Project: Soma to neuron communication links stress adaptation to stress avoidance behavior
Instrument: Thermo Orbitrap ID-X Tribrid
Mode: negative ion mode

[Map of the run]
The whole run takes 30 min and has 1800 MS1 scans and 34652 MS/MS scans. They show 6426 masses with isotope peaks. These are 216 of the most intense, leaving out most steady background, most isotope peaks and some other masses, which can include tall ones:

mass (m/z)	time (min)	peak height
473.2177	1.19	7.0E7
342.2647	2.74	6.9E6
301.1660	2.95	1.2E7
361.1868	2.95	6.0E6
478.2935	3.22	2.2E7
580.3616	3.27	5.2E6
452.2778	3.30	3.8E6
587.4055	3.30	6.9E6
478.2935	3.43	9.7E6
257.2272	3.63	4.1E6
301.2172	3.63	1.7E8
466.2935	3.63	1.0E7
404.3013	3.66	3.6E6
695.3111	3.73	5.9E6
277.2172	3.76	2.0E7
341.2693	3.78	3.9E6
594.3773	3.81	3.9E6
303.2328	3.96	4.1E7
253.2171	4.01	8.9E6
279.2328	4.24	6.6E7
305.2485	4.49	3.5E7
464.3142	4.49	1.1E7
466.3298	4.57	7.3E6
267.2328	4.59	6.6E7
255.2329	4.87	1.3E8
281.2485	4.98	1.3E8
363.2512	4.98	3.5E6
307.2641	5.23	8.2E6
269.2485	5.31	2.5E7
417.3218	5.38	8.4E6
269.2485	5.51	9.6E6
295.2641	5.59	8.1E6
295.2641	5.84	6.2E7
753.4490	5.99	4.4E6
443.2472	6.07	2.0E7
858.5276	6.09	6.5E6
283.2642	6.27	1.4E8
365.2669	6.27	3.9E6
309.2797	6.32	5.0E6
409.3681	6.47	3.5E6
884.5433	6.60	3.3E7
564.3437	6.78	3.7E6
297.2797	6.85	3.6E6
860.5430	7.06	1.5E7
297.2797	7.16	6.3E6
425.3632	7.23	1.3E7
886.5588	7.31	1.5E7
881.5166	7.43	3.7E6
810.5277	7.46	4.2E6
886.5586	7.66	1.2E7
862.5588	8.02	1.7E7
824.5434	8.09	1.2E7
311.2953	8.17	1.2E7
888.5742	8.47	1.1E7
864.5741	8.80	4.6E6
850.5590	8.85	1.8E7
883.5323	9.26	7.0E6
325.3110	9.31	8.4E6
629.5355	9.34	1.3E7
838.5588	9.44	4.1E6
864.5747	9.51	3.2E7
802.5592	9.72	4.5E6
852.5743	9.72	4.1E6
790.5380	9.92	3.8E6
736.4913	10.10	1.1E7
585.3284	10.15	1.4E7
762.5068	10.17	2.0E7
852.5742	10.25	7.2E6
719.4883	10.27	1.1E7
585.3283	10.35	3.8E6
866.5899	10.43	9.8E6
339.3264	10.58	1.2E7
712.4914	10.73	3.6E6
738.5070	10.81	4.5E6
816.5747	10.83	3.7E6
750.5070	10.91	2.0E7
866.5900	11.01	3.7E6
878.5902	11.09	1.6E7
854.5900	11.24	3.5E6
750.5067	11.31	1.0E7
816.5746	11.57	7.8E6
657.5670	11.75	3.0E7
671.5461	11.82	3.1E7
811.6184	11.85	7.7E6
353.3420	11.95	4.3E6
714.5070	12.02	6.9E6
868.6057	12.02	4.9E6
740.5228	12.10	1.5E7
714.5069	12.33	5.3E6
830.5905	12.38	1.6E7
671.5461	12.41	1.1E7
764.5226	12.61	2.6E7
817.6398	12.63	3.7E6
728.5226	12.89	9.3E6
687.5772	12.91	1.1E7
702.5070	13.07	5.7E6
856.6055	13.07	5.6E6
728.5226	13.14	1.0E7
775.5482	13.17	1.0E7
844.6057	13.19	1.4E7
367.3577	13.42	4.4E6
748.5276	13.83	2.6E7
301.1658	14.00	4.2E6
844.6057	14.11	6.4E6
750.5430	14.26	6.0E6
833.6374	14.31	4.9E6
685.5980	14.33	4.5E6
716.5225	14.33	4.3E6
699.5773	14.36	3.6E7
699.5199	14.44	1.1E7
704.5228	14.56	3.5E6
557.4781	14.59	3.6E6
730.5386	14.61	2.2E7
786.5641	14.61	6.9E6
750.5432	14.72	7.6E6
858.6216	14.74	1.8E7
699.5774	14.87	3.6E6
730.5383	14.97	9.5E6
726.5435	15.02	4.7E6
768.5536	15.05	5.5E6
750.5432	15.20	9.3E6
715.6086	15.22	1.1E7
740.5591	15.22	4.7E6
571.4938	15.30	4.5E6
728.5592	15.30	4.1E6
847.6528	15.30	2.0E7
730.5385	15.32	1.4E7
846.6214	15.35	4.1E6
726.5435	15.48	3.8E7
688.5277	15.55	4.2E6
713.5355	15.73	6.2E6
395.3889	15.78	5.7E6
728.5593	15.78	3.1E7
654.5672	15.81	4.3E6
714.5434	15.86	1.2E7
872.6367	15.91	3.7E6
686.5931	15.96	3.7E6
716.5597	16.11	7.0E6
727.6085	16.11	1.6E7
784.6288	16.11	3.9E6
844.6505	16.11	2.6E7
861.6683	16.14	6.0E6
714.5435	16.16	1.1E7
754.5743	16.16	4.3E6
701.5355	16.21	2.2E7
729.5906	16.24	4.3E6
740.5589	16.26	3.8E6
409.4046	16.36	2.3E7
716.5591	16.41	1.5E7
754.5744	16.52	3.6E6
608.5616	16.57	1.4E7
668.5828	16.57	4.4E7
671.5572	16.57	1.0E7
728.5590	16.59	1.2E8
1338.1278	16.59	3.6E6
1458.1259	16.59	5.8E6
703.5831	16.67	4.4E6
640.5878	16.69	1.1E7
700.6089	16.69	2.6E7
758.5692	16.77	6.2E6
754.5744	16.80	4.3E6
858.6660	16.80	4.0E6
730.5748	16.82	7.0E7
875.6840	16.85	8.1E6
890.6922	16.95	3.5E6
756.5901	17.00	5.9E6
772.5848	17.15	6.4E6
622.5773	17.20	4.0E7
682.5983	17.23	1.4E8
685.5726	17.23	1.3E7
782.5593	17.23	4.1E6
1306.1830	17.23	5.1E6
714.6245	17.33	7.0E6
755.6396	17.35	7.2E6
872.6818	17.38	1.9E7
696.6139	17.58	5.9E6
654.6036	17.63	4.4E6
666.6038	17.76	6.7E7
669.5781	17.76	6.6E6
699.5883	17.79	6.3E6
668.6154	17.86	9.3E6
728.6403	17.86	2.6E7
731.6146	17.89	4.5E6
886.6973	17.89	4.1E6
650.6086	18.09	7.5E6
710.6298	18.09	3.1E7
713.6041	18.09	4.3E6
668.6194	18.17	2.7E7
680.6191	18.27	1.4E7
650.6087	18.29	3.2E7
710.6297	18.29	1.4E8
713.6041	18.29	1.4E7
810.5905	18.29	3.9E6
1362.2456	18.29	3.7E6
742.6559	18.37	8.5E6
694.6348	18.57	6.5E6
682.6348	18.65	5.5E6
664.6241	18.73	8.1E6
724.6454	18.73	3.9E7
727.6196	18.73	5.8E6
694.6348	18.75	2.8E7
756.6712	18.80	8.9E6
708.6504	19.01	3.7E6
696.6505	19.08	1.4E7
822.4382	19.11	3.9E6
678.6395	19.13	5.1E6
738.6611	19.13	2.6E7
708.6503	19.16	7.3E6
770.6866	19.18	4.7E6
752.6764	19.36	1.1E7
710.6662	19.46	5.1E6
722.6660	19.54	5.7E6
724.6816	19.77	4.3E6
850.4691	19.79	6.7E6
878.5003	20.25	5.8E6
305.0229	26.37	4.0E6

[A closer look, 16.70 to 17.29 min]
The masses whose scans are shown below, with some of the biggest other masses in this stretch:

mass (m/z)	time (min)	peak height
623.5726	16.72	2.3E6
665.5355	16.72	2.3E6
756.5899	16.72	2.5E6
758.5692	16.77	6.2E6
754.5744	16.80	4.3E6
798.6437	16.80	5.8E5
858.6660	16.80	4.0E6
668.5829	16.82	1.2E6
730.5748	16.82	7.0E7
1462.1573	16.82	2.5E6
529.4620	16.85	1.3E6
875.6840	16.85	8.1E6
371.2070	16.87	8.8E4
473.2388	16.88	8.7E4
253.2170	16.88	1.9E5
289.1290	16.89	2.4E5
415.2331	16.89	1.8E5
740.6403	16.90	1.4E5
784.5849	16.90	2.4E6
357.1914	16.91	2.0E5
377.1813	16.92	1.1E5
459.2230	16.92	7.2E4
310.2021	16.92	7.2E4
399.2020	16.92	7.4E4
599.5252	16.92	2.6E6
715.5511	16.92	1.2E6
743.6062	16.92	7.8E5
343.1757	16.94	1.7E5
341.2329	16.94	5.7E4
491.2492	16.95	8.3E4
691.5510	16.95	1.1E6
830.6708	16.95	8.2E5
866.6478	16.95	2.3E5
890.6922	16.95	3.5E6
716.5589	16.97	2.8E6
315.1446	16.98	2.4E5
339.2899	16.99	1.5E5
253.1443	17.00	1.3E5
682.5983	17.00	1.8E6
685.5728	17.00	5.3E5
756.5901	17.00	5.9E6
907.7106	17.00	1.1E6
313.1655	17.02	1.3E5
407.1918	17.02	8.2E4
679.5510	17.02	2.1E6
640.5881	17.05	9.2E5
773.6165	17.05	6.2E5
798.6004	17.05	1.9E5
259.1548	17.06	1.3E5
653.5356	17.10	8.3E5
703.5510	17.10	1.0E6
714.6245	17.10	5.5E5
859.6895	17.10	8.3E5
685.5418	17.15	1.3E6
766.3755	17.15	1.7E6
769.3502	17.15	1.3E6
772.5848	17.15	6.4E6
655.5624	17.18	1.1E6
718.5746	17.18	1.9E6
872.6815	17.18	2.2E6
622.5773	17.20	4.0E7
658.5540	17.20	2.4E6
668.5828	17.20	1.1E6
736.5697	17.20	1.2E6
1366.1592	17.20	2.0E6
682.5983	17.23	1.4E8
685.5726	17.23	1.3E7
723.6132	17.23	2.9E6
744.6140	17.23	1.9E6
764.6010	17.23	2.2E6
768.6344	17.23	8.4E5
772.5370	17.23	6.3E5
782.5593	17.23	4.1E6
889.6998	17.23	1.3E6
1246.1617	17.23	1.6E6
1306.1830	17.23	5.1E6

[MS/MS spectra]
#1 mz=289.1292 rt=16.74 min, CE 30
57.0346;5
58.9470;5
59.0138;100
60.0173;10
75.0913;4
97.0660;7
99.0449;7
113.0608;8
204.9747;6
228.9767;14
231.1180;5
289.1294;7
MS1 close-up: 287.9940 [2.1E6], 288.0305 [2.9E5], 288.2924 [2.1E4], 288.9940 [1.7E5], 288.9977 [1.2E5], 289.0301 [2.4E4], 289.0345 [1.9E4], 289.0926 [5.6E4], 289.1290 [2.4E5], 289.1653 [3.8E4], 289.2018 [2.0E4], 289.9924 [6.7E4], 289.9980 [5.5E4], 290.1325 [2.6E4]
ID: Ion formula probably C13H21O7-. Estimated probability 0.80. The spectrum may be mixed.
Peak formulas, by exact mass:
57.0346 = C3H5O-
59.0138 = C2H3O2-
97.0660 = C6H9O- loss of C7H12O6
99.0449 = C5H7O2- loss of C8H14O5
113.0608 = C6H9O2- loss of C7H12O5
289.1294 = C13H21O7- precursor

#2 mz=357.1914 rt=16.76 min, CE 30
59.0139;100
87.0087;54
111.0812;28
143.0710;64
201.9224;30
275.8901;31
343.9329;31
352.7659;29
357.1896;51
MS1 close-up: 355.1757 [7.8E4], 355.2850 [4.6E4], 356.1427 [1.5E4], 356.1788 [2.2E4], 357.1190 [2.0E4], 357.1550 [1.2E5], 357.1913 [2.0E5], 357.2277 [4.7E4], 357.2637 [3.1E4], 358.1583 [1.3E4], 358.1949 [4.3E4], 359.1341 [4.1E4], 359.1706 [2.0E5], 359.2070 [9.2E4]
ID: The ion is C18H29O7-. Estimated probability 0.99.
Peak formulas, by exact mass:
59.0139 = C2H3O2-
87.0087 = C3H3O3-
111.0812 = C7H11O-
143.0710 = C7H11O3-
357.1896 = C18H29O7- precursor

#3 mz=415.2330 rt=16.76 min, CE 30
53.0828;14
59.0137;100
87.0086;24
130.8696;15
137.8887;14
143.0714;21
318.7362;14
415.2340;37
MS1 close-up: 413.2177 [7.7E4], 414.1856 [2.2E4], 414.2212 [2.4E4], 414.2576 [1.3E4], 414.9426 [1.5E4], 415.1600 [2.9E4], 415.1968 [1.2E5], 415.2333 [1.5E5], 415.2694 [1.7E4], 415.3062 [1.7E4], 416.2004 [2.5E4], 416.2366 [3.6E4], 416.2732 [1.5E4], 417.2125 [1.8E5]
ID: The ion is C21H35O8-. Estimated probability 0.98.
Peak formulas, by exact mass:
59.0137 = C2H3O2-
87.0086 = C3H3O3-
143.0714 = C7H11O3-
415.2340 = C21H35O8- precursor

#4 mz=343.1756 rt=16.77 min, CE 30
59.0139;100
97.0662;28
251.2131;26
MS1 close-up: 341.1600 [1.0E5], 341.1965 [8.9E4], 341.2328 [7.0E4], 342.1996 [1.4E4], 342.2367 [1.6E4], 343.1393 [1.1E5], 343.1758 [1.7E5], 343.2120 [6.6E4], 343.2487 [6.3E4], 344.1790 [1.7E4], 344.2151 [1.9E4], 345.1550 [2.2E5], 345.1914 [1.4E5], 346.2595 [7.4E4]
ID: The ion is C17H27O7-. Estimated probability 0.93.
Peak formulas, by exact mass:
59.0139 = C2H3O2-
97.0662 = C6H9O-

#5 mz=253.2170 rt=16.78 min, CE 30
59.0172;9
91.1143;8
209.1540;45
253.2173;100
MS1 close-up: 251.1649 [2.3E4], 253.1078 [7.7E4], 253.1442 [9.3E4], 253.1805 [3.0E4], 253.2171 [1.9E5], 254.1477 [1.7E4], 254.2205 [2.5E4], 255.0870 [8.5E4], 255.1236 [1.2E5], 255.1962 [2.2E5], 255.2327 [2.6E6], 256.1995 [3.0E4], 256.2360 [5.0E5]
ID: The ion is C16H29O2-. May be an in-source fragment. Estimated probability 1.00.
Peak formulas, by exact mass:
209.1540 = C13H21O2- loss of C3H8
253.2173 = C16H29O2- precursor

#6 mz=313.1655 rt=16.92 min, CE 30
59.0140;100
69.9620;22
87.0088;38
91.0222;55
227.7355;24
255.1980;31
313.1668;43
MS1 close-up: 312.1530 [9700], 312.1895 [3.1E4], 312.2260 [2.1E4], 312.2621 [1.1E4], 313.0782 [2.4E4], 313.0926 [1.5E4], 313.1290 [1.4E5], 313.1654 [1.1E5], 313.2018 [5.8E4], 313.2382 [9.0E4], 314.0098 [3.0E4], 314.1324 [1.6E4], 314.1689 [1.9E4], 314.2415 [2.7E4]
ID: Ion formula probably C16H25O6-. A better scan would help confirm this. Estimated probability 0.79. The spectrum may be mixed.
Peak formulas, by exact mass:
59.0140 = C2H3O2-
87.0088 = C3H3O3-
313.1668 = C16H25O6- precursor

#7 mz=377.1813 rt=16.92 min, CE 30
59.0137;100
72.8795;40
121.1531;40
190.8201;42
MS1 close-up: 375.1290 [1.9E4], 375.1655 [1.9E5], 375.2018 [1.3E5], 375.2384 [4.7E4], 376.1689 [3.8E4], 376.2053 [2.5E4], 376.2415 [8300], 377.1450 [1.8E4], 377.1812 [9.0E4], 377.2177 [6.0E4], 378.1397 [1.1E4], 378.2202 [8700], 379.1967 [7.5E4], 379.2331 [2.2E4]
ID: Ion formula probably C17H29O9-. A better scan would help confirm this. Much of the strong signal is not assigned to this ion.

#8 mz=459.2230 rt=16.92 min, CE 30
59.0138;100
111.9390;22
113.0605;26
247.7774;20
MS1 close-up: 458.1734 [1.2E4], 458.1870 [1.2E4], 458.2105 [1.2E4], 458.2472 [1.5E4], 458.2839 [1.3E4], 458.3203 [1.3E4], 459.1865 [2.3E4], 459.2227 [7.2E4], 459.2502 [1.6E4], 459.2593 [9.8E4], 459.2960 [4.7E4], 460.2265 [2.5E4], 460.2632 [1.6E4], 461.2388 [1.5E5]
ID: Ion formula probably C22H35O10-. Another ion of the same compound would help confirm this. Estimated probability 0.77. The spectrum may be mixed.
Peak formulas, by exact mass:
59.0138 = C2H3O2-
113.0605 = C6H9O2-

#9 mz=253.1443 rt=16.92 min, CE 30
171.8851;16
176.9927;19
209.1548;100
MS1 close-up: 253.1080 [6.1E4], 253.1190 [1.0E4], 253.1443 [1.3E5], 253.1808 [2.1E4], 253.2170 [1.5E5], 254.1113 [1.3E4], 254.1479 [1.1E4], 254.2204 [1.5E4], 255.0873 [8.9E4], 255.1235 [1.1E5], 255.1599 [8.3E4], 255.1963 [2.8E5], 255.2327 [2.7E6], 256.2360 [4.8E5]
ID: Ion formula probably C14H21O4-. Estimated probability 0.89. The spectrum may be mixed.
Peak formulas, by exact mass:
209.1548 = C13H21O2- loss of CO2

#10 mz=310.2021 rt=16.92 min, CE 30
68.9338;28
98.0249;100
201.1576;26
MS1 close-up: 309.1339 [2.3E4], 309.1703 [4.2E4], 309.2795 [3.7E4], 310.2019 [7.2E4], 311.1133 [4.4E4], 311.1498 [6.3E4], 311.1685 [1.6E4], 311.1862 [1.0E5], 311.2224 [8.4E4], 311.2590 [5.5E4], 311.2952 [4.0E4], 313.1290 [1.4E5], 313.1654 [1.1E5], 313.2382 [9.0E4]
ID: Ion formula probably C17H28NO4-. Estimated probability 0.64.
Peak formulas, by exact mass:
98.0249 = C4H4NO2-

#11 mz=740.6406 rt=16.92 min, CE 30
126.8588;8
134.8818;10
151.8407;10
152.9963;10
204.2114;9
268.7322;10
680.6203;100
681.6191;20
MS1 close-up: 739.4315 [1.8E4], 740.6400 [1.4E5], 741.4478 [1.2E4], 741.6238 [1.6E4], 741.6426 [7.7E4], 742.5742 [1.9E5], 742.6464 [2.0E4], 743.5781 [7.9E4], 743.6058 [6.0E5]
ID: C44H86NO7-; most likely C42H83NO5 as [M+CH3COO]-. No structure assigned. Estimated probability 0.75.
Peak formulas, by exact mass:
680.6203 = C42H82NO5- loss of C2H4O2

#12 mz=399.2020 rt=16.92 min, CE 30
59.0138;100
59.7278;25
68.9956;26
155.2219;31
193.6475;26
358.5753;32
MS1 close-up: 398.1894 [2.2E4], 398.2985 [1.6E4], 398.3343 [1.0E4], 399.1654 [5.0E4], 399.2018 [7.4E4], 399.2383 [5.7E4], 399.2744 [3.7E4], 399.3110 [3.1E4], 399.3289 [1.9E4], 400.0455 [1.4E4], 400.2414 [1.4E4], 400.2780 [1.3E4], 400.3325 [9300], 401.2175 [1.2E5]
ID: The ion is C20H31O8-. A better scan would help confirm this. Much of the strong signal is not assigned to this ion. The spectrum may be mixed.

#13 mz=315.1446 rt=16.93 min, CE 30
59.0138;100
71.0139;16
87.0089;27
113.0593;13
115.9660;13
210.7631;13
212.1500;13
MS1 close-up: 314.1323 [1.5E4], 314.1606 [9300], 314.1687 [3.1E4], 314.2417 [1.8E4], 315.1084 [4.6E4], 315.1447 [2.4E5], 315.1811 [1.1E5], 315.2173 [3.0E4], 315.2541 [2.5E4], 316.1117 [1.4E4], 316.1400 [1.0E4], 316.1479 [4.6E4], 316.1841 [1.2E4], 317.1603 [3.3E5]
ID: Ion formula probably C15H23O7-. Estimated probability 0.65.
Peak formulas, by exact mass:
59.0138 = C2H3O2-
71.0139 = C3H3O2-
87.0089 = C3H3O3-

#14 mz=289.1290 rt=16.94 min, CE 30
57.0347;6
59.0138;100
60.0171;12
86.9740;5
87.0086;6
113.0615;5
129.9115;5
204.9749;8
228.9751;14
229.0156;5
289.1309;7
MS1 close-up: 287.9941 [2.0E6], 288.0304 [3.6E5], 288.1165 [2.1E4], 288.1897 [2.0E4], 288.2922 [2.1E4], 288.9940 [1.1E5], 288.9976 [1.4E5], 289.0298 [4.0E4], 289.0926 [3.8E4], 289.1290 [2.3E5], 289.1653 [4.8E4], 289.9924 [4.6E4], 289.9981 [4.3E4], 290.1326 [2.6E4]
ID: The ion is C13H21O7-. A better scan would help confirm this. Estimated probability 0.96. The spectrum may be mixed.
Peak formulas, by exact mass:
57.0347 = C3H5O-
59.0138 = C2H3O2-
87.0086 = C3H3O3-
113.0615 = C6H9O2- loss of C7H12O5
289.1309 = C13H21O7- precursor

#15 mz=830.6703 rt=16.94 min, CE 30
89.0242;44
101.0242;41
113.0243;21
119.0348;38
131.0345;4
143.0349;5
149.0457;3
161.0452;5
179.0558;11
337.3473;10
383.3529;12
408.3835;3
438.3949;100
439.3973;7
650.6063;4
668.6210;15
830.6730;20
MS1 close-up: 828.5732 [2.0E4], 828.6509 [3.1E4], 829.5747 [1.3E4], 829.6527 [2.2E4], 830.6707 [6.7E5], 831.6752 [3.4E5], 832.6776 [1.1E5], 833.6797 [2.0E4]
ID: [M-H]- of HexCer 41:0;O4, C47H93NO10. Estimated probability 0.97.
Peak formulas, by exact mass:
89.0242 = C3H5O3-
101.0242 = C4H5O3-
113.0243 = C5H5O3-
119.0348 = C4H7O4-
143.0349 = C6H7O4-
161.0452 = C6H9O5-
179.0558 = C6H11O6-
337.3473 = C23H45O-
383.3529 = C24H47O3-
438.3949 = C27H52NO3-
668.6210 = C41H82NO5- loss of C6H10O5
830.6730 = C47H92NO10- precursor

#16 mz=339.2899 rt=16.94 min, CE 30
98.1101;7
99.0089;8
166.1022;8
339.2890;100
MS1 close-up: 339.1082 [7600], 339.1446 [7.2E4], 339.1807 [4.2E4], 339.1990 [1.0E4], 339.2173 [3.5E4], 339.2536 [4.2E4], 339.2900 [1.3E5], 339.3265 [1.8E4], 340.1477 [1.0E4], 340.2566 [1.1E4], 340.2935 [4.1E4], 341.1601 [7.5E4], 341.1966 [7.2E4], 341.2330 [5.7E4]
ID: Ion formula probably C21H39O3-. Estimated probability 0.89. The spectrum may be mixed.
Peak formulas, by exact mass:
99.0089 = C4H3O3-
339.2890 = C21H39O3- precursor

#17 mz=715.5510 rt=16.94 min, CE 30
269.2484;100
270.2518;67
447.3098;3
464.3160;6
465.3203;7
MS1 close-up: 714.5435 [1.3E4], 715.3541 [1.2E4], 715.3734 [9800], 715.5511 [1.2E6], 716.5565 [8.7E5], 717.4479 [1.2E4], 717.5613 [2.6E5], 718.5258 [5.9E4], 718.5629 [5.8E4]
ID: Ion formula probably C44H75O7-. A better scan would help confirm this. Estimated probability 0.79.
Peak formulas, by exact mass:
269.2484 = C17H33O2-

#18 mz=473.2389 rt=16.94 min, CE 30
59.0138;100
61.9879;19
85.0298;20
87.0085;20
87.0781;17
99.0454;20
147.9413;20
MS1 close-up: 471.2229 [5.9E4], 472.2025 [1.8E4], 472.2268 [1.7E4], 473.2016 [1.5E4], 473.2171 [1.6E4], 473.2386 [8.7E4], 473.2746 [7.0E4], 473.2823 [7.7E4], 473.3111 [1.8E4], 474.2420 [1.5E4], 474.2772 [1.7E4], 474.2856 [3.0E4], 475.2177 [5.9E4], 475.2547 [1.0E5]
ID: Ion formula probably C23H37O10-. Estimated probability 0.65. The spectrum may be mixed.
Peak formulas, by exact mass:
59.0138 = C2H3O2-
85.0298 = C4H5O2-
87.0085 = C3H3O3-
99.0454 = C5H7O2-

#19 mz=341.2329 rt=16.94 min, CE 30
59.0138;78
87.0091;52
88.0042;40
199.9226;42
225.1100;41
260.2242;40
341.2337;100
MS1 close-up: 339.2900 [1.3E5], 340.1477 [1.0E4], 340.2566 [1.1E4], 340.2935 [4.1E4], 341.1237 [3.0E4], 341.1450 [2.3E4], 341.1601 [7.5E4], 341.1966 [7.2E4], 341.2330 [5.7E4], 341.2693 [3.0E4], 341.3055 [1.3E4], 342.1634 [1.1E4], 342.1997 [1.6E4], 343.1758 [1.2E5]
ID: Ion formula probably C19H33O5-. The spectrum may be mixed.

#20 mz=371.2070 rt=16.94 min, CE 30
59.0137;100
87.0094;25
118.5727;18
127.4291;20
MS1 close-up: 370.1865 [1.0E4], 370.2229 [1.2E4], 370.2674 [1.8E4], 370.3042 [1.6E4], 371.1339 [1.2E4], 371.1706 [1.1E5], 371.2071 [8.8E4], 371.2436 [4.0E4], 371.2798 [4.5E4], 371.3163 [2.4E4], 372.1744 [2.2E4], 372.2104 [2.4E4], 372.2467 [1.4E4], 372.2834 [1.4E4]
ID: Ion formula probably C19H31O7-. Estimated probability 0.67. The spectrum may be mixed.
Peak formulas, by exact mass:
59.0137 = C2H3O2-
87.0094 = C3H3O3-

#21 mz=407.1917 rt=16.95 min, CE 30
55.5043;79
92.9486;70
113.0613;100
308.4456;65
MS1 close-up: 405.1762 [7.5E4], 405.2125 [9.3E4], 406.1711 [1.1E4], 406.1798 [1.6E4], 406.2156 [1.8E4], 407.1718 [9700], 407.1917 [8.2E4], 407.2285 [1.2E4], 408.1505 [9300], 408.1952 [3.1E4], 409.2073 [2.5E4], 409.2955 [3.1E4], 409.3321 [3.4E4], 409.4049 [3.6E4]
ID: The ion is C18H31O10-. Another ion of the same compound would help confirm this. Much of the strong signal is not assigned to this ion.

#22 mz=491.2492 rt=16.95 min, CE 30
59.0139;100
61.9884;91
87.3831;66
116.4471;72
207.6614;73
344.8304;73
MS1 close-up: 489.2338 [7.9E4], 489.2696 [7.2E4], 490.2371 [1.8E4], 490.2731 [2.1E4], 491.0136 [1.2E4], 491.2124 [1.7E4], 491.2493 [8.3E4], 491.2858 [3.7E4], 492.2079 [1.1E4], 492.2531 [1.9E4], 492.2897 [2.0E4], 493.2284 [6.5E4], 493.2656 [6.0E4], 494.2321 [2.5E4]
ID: Ion formula probably C23H39O11-. A better scan would help confirm this. Much of the strong signal is not assigned to this ion.

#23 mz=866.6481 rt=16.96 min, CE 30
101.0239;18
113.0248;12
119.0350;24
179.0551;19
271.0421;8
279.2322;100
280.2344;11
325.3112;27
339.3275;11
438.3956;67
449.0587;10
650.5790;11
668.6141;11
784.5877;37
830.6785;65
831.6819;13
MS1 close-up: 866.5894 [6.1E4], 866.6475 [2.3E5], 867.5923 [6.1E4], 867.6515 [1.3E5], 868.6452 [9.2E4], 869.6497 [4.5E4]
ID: Elutes with scan 15, and the two masses fit one molecule, C47H93NO10, as [M-H]- there and [M+Cl]- here. [M+Cl]- of HexCer 41:0;O4, C47H93NO10. Estimated probability 0.91.
Peak formulas, by exact mass:
101.0239 = C4H5O3-
113.0248 = C5H5O3-
119.0350 = C4H7O4-
179.0551 = C6H11O6-
279.2322 = C18H31O2-
325.3112 = C21H41O2-
339.3275 = C22H43O2-
438.3956 = C27H52NO3-
784.5877 = C45H83ClNO7-

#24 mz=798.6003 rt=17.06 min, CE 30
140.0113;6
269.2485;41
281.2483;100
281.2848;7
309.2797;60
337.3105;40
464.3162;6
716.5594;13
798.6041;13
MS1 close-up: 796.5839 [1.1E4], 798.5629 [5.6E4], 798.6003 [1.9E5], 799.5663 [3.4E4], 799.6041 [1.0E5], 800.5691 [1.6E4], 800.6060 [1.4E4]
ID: Fragments are those of a phosphatidylethanolamine. Mass fits PE 40:2, C45H86NO8P, as [M-H]-.
Peak formulas, by exact mass:
140.0113 = C2H7NO4P-
269.2485 = C17H33O2-
281.2483 = C18H33O2-
281.2848 = C19H37O-
309.2797 = C20H37O2-
337.3105 = C22H41O2-
716.5594 = C40H79NO7P- loss of C5H6O
798.6041 = C45H85NO8P- precursor

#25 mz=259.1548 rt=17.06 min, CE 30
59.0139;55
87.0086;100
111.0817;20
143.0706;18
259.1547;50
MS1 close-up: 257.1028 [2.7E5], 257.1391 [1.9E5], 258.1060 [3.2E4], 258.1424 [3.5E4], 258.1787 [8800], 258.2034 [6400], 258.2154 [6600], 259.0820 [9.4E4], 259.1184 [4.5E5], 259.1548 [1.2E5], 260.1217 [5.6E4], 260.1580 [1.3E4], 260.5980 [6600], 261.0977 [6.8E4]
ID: C13H23O5-; most likely C12H22O3 as [M+HCOO]-. No structure assigned. Estimated probability 0.72. The spectrum may be mixed.
Peak formulas, by exact mass:
59.0139 = C2H3O2-
87.0086 = C3H3O3- loss of C10H20O2
111.0817 = C7H11O- loss of C6H12O4
143.0706 = C7H11O3- loss of C6H12O2
259.1547 = C13H23O5- precursor

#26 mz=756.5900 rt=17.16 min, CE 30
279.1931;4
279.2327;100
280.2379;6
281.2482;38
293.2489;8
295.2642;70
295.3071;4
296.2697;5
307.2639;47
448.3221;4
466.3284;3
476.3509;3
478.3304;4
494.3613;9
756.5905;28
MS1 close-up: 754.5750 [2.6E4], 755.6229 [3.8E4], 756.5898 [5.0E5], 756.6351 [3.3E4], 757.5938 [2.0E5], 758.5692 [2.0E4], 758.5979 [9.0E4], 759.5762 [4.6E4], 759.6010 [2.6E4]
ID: The ion is C43H83NO7P-. Estimated probability 1.00. Likely class: Glycerophospholipids.
Peak formulas, by exact mass:
279.2327 = C18H31O2-
281.2482 = C18H33O2-
293.2489 = C19H33O2-
295.2642 = C19H35O2-
307.2639 = C20H35O2-
478.3304 = C24H49NO6P-
494.3613 = C25H53NO6P-
756.5905 = C43H83NO7P- precursor

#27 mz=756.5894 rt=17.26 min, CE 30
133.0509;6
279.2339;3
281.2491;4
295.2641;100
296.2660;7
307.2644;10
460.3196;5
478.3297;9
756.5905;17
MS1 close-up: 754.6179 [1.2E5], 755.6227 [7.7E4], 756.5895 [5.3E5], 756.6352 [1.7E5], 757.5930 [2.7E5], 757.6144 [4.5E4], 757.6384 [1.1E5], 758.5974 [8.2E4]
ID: The ion is C43H83NO7P-. Estimated probability 0.98. Likely class: Glycerophospholipids.
Peak formulas, by exact mass:
133.0509 = C5H9O4-
281.2491 = C18H33O2-
295.2641 = C19H35O2-
307.2644 = C20H35O2-
460.3196 = C24H47NO5P-
478.3297 = C24H49NO6P-
756.5905 = C43H83NO7P- precursor

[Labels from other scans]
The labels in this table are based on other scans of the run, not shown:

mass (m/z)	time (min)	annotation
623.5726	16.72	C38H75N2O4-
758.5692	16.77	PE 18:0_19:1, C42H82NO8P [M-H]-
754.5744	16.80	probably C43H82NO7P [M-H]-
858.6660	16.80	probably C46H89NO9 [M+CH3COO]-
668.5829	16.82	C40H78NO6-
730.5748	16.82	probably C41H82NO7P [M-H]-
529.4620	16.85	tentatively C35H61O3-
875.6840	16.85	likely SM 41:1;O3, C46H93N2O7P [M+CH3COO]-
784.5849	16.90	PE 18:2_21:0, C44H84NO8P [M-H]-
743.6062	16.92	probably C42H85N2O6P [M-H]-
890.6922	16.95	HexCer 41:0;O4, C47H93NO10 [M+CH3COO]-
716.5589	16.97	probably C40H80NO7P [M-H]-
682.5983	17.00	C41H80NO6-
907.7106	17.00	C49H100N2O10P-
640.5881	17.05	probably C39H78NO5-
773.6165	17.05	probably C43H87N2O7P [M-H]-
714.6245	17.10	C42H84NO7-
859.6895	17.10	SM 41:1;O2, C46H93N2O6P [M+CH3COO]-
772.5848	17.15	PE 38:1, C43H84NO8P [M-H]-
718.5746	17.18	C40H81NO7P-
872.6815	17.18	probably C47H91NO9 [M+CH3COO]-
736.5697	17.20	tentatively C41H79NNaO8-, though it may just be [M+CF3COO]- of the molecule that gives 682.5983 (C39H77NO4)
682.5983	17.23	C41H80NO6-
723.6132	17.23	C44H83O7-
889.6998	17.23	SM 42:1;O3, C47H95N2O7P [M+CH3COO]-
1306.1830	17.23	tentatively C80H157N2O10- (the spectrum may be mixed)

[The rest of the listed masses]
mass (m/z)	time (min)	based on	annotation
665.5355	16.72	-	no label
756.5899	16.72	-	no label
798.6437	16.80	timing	probably [M-H]- of the molecule that gives 858.6660 (C46H89NO9)
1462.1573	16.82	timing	probably [2M-H]- of the molecule that gives 730.5748 (C41H82NO7P)
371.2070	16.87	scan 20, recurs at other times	tentatively C19H31O7- (the spectrum may be mixed) (perhaps background, or a peak's tail)
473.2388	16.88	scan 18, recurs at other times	tentatively C23H37O10- (the spectrum may be mixed) (perhaps background, or a peak's tail)
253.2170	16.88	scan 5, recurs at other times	C16H29O2- (perhaps background, or a peak's tail)
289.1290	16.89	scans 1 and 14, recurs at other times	tentatively C13H21O7- (the spectrum may be mixed) (perhaps background, or a peak's tail)
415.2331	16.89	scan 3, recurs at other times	C21H35O8- (perhaps background, or a peak's tail)
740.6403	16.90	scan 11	probably C42H83NO5 [M+CH3COO]-
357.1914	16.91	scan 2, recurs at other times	C18H29O7- (perhaps background, or a peak's tail)
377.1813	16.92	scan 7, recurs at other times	tentatively C17H29O9- (the spectrum may be mixed) (perhaps background, or a peak's tail)
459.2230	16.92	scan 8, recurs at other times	tentatively C22H35O10- (the spectrum may be mixed) (perhaps background, or a peak's tail)
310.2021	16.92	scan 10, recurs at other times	tentatively C17H28NO4- (perhaps background, or a peak's tail)
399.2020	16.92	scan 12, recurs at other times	probably C20H31O8- (the spectrum may be mixed) (perhaps background, or a peak's tail)
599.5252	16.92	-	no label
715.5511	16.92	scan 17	tentatively C44H75O7-
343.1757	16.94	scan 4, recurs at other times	C17H27O7- (perhaps background, or a peak's tail)
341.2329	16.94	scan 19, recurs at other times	tentatively C19H33O5- (the spectrum may be mixed) (perhaps background, or a peak's tail)
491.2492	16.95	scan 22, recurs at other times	tentatively C23H39O11- (the spectrum may be mixed) (perhaps background, or a peak's tail)
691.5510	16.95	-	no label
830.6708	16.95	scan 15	HexCer 41:0;O4, C47H93NO10 [M-H]-
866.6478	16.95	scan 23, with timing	probably [M+Cl]- of the molecule that gives 830.6708 (HexCer 41:0;O4)
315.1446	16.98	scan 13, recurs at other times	tentatively C15H23O7- (perhaps background, or a peak's tail)
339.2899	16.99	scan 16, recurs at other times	tentatively C21H39O3- (the spectrum may be mixed) (perhaps background, or a peak's tail)
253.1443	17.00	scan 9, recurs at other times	tentatively C14H21O4- (the spectrum may be mixed) (perhaps background, or a peak's tail)
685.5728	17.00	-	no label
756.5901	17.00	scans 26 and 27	C43H83NO7P-
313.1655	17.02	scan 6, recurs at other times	tentatively C16H25O6- (the spectrum may be mixed) (perhaps background, or a peak's tail)
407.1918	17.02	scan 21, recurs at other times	probably C18H31O10- (the spectrum may be mixed) (perhaps background, or a peak's tail)
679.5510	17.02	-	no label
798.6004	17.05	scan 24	PE 40:2, C45H86NO8P [M-H]-
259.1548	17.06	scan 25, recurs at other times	probably C12H22O3 [M+HCOO]- (the spectrum may be mixed) (perhaps background, or a peak's tail)
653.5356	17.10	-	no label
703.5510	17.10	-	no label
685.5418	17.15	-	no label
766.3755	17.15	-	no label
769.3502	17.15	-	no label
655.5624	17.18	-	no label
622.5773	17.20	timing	probably [M-H]- of the molecule that gives 682.5983 (C39H77NO4)
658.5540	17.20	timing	probably [M+Cl]- of the molecule that gives 682.5983 (C39H77NO4)
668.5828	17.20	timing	probably [M+HCOO]- of the molecule that gives 682.5983 (C39H77NO4)
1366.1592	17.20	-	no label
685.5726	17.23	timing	probably [M+NO3]- of the molecule that gives 682.5983 (C39H77NO4)
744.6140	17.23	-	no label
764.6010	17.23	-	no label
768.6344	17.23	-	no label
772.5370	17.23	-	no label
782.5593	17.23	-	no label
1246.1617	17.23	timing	probably [2M-H]- of the molecule that gives 682.5983 (C39H77NO4)

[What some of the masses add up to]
- At 16.80 min, 2 masses probably come from one molecule, C46H89NO9: 858.6660 [M+CH3COO]- and 798.6437 [M-H]-.
- At 16.82 min, 2 masses probably come from one molecule, C41H82NO7P: 730.5748 [M-H]- and 1462.1573 [2M-H]-.
- At 16.95 min, 2 masses probably come from one molecule, HexCer 41:0;O4 (C47H93NO10): 830.6708 [M-H]- and 866.6478 [M+Cl]-.
- At 17.23 min, 6 masses probably come from one molecule, C39H77NO4: 682.5983 [M+CH3COO]-, 622.5773 [M-H]-, 668.5828 [M+HCOO]-, 658.5540 [M+Cl]-, 685.5726 [M+NO3]- and 1246.1617 [2M-H]-.